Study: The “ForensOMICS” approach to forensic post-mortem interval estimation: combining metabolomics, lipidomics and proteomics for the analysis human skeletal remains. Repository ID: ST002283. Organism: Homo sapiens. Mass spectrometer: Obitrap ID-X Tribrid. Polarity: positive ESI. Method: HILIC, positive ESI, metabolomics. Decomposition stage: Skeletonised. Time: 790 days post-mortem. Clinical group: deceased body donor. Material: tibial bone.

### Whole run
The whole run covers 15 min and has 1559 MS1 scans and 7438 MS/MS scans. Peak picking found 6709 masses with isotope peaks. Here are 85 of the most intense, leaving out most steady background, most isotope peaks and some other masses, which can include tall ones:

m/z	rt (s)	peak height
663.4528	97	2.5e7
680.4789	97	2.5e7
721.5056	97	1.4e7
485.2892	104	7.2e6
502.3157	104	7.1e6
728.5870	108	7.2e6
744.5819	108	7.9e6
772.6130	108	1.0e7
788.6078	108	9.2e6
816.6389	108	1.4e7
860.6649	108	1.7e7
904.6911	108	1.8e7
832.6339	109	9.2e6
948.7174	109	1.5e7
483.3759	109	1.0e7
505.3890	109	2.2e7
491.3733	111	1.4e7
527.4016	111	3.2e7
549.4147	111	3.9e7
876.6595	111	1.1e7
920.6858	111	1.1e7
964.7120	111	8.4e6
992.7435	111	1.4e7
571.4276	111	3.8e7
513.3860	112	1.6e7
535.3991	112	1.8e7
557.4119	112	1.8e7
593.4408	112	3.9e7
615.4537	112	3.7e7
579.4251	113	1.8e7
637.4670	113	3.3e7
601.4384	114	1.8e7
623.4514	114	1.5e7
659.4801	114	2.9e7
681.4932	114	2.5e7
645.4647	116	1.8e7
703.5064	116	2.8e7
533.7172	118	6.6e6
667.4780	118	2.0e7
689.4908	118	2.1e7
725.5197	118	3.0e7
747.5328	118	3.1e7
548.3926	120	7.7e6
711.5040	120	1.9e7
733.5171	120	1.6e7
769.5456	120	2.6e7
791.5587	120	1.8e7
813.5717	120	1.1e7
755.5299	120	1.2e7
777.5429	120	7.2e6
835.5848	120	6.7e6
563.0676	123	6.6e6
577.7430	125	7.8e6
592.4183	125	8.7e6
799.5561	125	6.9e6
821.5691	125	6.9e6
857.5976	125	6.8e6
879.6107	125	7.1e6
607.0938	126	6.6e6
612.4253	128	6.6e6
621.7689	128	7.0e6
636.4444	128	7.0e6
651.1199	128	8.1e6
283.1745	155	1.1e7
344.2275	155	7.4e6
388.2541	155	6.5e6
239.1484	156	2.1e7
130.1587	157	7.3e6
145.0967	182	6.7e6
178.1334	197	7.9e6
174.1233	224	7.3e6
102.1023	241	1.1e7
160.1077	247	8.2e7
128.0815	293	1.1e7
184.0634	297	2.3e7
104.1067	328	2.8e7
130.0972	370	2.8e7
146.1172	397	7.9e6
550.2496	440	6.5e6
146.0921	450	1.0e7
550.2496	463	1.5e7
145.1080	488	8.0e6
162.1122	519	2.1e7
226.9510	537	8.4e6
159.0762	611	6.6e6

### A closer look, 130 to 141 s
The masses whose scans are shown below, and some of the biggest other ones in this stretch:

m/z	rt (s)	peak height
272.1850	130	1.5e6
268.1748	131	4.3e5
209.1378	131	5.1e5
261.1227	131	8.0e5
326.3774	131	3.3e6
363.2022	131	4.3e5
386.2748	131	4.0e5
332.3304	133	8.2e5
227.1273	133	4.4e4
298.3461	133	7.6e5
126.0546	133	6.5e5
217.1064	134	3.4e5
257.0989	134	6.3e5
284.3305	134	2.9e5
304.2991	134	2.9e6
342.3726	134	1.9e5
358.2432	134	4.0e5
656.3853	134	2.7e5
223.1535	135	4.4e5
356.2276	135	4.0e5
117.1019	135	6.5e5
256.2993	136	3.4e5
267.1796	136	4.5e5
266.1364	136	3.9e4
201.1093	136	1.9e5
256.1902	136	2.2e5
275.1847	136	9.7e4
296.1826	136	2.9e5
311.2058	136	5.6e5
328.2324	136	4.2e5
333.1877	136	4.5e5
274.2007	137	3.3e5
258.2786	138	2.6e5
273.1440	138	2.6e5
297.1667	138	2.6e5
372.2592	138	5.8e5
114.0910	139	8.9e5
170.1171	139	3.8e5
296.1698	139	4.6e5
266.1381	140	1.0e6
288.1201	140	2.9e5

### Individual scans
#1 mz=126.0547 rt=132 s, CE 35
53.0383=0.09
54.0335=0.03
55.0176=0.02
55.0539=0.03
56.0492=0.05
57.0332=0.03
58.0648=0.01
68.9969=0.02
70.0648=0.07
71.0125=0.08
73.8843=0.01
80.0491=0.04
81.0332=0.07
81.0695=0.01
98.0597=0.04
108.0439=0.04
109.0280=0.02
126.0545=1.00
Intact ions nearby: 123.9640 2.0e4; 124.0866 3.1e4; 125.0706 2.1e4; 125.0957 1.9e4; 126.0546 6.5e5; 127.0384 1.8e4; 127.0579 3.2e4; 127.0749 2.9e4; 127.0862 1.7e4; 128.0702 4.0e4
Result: Composition C6H8NO2+; not identified further. Confidence 1.00.
Peak formulas, by exact mass:
53.0383 C4H5+ (loss of C2H3NO2)
54.0335 C3H4N+ (loss of C3H4O2)
55.0176 C3H3O+ (loss of C3H5NO)
55.0539 C4H7+ (loss of C2HNO2)
56.0492 C3H6N+ (loss of C3H2O2)
57.0332 C3H5O+ (loss of C3H3NO)
68.9969 C3HO2+ (loss of C3H7N)
70.0648 C4H8N+ (loss of C2O2)
71.0125 C3H3O2+ (loss of C3H5N)
80.0491 C5H6N+ (loss of CH2O2)
81.0332 C5H5O+ (loss of CH3NO)
98.0597 C5H8NO+ (loss of CO)
108.0439 C6H6NO+ (loss of H2O)
109.0280 C6H5O2+ (loss of NH3)
126.0545 C6H8NO2+ precursor

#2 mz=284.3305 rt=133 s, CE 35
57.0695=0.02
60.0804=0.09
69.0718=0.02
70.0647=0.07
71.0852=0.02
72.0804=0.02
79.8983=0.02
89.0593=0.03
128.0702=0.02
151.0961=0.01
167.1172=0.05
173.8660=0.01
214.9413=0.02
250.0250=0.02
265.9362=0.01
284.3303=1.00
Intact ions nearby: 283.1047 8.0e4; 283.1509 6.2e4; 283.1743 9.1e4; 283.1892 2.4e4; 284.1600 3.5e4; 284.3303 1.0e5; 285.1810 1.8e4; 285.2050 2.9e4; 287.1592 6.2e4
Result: Composition C19H42N+; not identified further. A better scan would help confirm this.

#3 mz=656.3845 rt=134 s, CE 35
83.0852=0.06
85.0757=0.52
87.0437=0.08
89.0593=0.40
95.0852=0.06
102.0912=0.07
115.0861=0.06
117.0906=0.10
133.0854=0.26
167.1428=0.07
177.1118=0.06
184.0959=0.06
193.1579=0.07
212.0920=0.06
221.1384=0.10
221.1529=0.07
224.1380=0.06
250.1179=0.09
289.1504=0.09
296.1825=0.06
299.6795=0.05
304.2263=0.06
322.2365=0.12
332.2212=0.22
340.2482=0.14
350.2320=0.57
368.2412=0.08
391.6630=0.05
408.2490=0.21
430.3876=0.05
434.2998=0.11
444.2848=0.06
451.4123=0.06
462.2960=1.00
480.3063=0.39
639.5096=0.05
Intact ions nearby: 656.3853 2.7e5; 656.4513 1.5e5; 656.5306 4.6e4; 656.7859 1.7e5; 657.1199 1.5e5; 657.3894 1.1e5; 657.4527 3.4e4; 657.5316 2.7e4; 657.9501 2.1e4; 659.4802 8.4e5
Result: Unknown. The spectrum may be mixed.

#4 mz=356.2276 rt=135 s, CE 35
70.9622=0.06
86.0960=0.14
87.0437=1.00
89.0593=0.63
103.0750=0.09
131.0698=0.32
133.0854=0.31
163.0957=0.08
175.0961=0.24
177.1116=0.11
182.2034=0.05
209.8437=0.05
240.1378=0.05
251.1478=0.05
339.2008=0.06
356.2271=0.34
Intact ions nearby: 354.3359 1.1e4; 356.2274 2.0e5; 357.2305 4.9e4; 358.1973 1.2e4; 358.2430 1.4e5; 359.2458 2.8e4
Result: C15H34NO8+; most likely C15H30O8 as [M+NH4]+. No structure assigned. Confidence 0.91.
Peak formulas, by exact mass:
87.0437 C4H7O2+
89.0593 C4H9O2+
103.0750 C5H11O2+
131.0698 C6H11O3+
133.0854 C6H13O3+
163.0957 C7H15O4+
175.0961 C8H15O4+
177.1116 C8H17O4+
251.1478 C11H23O6+
339.2008 C15H31O8+ (loss of NH3)
356.2271 C15H34NO8+ precursor
Ranked candidates for C15H30O8 [M+NH4]+:
COCCOCCOCCOCCOCCOCCC(=O)OC 0.40
COCCOCCOCCOCCOCCOCCOCC=O 0.04
something else 0.56

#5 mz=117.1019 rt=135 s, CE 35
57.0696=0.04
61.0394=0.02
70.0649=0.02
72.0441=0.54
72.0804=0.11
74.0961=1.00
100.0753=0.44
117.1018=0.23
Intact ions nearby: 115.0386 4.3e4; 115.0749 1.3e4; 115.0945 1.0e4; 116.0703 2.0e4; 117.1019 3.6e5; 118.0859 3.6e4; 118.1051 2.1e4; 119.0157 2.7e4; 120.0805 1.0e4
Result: [M+H]+ of C5H12N2O, probably 1,1-diethylurea, CCN(CC)C(N)=O. Confidence 0.75. Likely class: Organic carbonic acids and derivatives.
Peak formulas, by exact mass:
57.0696 C4H9+ (loss of CH4N2O)
72.0441 C3H6NO+ (loss of C2H7N)
72.0804 C4H10N+ (loss of CH3NO)
74.0961 C4H12N+ (loss of HNCO)
100.0753 C5H10NO+ (loss of NH3)
117.1018 C5H13N2O+ precursor
Ranked candidates for C5H12N2O [M+H]+:
1,1-diethylurea, CCN(CC)C(N)=O 0.75
something else 0.25

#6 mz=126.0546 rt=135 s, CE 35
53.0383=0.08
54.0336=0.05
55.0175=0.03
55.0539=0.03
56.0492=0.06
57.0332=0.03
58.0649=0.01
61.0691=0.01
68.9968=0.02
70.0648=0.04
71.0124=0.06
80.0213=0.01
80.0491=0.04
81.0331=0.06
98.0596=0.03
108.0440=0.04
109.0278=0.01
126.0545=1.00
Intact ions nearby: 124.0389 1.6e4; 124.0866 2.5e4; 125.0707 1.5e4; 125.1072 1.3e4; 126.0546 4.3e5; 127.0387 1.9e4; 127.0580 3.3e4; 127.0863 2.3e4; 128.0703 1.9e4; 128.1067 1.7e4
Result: Composition C6H8NO2+; not identified further. Confidence 1.00.
Peak formulas, by exact mass:
53.0383 C4H5+ (loss of C2H3NO2)
54.0336 C3H4N+ (loss of C3H4O2)
55.0175 C3H3O+ (loss of C3H5NO)
55.0539 C4H7+ (loss of C2HNO2)
56.0492 C3H6N+ (loss of C3H2O2)
57.0332 C3H5O+ (loss of C3H3NO)
68.9968 C3HO2+ (loss of C3H7N)
70.0648 C4H8N+ (loss of C2O2)
71.0124 C3H3O2+ (loss of C3H5N)
80.0491 C5H6N+ (loss of CH2O2)
81.0331 C5H5O+ (loss of CH3NO)
98.0596 C5H8NO+ (loss of CO)
108.0440 C6H6NO+ (loss of H2O)
109.0278 C6H5O2+ (loss of NH3)
126.0545 C6H8NO2+ precursor

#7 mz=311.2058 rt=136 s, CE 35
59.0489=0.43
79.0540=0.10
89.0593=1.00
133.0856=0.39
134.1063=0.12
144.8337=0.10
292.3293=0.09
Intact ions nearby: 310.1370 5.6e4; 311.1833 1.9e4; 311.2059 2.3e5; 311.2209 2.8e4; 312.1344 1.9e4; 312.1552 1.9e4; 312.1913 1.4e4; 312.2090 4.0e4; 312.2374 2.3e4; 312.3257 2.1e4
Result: C14H31O7+; most likely C14H30O7 as [M+H]+. No structure assigned. Confidence 0.95. Likely class: Organooxygen compounds.
Peak formulas, by exact mass:
59.0489 C3H7O+
79.0540 C6H7+
89.0593 C4H9O2+
133.0856 C6H13O3+
Ranked candidates for C14H30O7 [M+H]+:
CC(O)COC(C)COCCOCCOCCOCCO (in silico) 0.08
CC(CO)OCC(C)OCCOCCOCCOCCO (in silico) 0.07
CC(O)COCCOCCOCCOCCOCC(C)O (in silico) 0.03
something else 0.82

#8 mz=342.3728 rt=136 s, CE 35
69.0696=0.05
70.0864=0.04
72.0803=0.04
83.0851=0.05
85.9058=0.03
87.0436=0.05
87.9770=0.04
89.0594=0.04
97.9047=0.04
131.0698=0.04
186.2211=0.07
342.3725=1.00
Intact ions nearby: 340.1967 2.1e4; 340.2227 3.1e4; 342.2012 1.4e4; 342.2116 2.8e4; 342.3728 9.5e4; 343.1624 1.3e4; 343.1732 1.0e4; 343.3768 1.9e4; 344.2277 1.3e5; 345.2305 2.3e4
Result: Composition C22H48NO+; not identified further. A better scan would help confirm this.

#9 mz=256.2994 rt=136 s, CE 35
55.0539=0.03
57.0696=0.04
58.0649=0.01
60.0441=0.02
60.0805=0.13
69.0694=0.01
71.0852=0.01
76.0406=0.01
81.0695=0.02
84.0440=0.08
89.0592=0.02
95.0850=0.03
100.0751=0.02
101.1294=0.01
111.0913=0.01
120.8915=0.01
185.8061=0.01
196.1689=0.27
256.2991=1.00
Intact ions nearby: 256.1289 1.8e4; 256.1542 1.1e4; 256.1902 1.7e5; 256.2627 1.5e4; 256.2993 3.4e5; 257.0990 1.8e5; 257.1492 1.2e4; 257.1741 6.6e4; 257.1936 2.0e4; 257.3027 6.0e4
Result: Composition C17H38N+; not identified further. A better scan would help confirm this.

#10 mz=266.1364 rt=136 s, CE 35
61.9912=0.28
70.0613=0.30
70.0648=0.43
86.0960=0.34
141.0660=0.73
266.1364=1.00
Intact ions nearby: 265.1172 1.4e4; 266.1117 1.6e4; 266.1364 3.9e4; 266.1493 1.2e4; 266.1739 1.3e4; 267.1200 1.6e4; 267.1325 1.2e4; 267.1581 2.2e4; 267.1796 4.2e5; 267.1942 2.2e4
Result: Composition C12H21NNaO4+; not identified further. This ion alone may not settle the call. Confidence 0.98.
Peak formulas, by exact mass:
70.0648 C4H8N+
86.0960 C5H12N+
266.1364 C12H21NNaO4+ precursor

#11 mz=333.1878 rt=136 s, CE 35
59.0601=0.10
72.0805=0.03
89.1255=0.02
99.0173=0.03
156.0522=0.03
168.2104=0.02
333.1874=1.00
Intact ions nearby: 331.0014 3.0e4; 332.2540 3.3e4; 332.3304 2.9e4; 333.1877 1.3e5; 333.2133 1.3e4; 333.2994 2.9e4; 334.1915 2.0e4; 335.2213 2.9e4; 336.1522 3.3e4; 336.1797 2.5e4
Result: Elutes with scan 7, and together they fit one molecule, C14H30O7, as [M+H]+ there and [M+Na]+ here. That would make the ion C14H30NaO7+.

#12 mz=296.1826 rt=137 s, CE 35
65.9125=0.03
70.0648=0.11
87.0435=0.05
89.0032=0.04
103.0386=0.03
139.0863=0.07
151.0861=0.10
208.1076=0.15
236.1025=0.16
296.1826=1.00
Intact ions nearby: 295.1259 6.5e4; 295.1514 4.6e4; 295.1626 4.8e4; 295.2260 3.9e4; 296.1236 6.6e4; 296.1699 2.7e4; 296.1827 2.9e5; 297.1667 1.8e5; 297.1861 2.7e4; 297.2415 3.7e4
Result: Composition C14H27NNaO4+; not identified further. This ion alone may not settle the call.

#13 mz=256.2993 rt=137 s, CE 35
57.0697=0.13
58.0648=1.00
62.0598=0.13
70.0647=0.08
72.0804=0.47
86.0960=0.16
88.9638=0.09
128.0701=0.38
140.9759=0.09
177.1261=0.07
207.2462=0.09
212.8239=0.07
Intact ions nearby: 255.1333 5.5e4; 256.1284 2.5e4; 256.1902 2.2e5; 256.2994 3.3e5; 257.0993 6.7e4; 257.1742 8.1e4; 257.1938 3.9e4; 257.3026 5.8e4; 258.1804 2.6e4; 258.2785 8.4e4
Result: Composition C17H38N+; not identified further. Confidence 1.00. Likely class: Organonitrogen compounds.
Peak formulas, by exact mass:
57.0697 C4H9+
58.0648 C3H8N+
72.0804 C4H10N+
86.0960 C5H12N+
Ranked candidates:
Trimethyltetradecylammonium, CCCCCCCCCCCCCC[N+](C)(C)C as [M]+ 0.25
N,N-dimethylpentadecan-1-amine, CCCCCCCCCCCCCCCN(C)C as [M+H]+ 0.03
something else 0.72

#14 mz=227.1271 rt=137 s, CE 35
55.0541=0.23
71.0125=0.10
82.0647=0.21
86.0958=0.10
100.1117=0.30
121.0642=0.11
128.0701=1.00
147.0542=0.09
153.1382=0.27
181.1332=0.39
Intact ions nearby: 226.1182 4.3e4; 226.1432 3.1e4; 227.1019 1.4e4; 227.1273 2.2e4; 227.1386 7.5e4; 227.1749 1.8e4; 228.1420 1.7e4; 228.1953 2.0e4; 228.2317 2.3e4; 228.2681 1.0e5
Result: Unknown. The spectrum may be mixed.

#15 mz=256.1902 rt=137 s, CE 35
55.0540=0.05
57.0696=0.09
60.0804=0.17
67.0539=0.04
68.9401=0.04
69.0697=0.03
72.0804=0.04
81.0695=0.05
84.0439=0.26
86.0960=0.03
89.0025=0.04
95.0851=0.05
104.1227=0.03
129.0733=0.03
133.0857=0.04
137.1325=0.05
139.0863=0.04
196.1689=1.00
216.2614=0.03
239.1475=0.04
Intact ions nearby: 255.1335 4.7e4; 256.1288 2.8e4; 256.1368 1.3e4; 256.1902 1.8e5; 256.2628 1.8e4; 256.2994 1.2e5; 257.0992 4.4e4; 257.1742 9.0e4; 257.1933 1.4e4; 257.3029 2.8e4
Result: Composition C14H26NO3+; not identified further. Confidence 0.98.
Peak formulas, by exact mass:
55.0540 C4H7+
57.0696 C4H9+
60.0804 C3H10N+
72.0804 C4H10N+
81.0695 C6H9+
84.0439 C4H6NO+
95.0851 C7H11+
137.1325 C10H17+
196.1689 C12H22NO+ (loss of C2H4O2)

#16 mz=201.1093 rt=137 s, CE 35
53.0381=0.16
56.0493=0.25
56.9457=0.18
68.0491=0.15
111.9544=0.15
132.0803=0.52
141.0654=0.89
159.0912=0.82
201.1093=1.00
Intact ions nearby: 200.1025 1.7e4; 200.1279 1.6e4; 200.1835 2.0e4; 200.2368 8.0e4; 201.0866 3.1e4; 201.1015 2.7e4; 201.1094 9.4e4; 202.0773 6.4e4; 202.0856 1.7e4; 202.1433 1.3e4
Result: No confident match or formula.

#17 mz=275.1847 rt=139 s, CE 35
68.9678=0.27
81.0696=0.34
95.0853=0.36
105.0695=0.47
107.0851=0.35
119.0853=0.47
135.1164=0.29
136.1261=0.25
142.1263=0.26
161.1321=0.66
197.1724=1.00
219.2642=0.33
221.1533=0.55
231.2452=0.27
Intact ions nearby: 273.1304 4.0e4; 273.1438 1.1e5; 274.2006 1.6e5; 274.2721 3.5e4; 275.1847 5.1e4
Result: Ion formula probably C14H27O5+. Confidence 0.77.
Peak formulas, by exact mass:
81.0696 C6H9+
95.0853 C7H11+
105.0695 C8H9+
107.0851 C8H11+
119.0853 C9H11+
135.1164 C10H15+
161.1321 C12H17+
221.1533 C14H21O2+ (loss of 3 H2O)

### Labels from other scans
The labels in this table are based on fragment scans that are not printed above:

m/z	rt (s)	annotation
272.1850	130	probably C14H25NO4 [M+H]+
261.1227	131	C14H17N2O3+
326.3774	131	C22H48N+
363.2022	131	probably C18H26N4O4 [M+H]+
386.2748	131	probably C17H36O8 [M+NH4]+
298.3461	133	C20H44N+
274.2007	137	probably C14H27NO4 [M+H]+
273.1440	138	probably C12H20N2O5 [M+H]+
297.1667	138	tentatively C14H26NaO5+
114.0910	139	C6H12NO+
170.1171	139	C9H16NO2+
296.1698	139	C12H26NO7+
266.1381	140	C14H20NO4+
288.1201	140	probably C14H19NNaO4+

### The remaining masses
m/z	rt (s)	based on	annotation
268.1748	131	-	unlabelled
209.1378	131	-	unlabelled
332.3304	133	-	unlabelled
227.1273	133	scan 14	unlabelled
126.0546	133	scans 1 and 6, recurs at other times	C6H8NO2+ (perhaps background, or a peak's tail)
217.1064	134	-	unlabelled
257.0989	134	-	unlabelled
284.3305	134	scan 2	probably C19H42N+
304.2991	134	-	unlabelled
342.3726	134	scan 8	probably C22H48NO+
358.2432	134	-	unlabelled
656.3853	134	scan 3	unlabelled
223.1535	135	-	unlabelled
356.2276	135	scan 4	probably C15H30O8 [M+NH4]+
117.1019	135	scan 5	likely 1,1-diethylurea, C5H12N2O [M+H]+, usually a lab contaminant
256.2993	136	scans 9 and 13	probably C17H38N+
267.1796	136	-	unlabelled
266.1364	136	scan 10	probably C12H21NNaO4+
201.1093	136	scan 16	unlabelled
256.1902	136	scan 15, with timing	probably [M+H-H2O]+ of the molecule that gives 274.2007 (C14H27NO4)
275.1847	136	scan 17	tentatively C14H27O5+
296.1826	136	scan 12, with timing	probably [M+Na]+ of the molecule that gives 274.2007 (C14H27NO4)
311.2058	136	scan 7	probably C14H30O7 [M+H]+
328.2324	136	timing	probably [M+NH4]+ of the molecule that gives 311.2058 (C14H30O7)
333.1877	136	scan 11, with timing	probably [M+Na]+ of the molecule that gives 311.2058 (C14H30O7)
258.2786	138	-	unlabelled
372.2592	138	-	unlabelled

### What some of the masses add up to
- At 136 s, 3 masses probably come from one molecule, C14H30O7: 311.2058 [M+H]+, 333.1877 [M+Na]+ and 328.2324 [M+NH4]+.
- At 137 s, 3 masses probably come from one molecule, C14H27NO4: 274.2007 [M+H]+, 296.1826 [M+Na]+ and 256.1902 [M+H-H2O]+.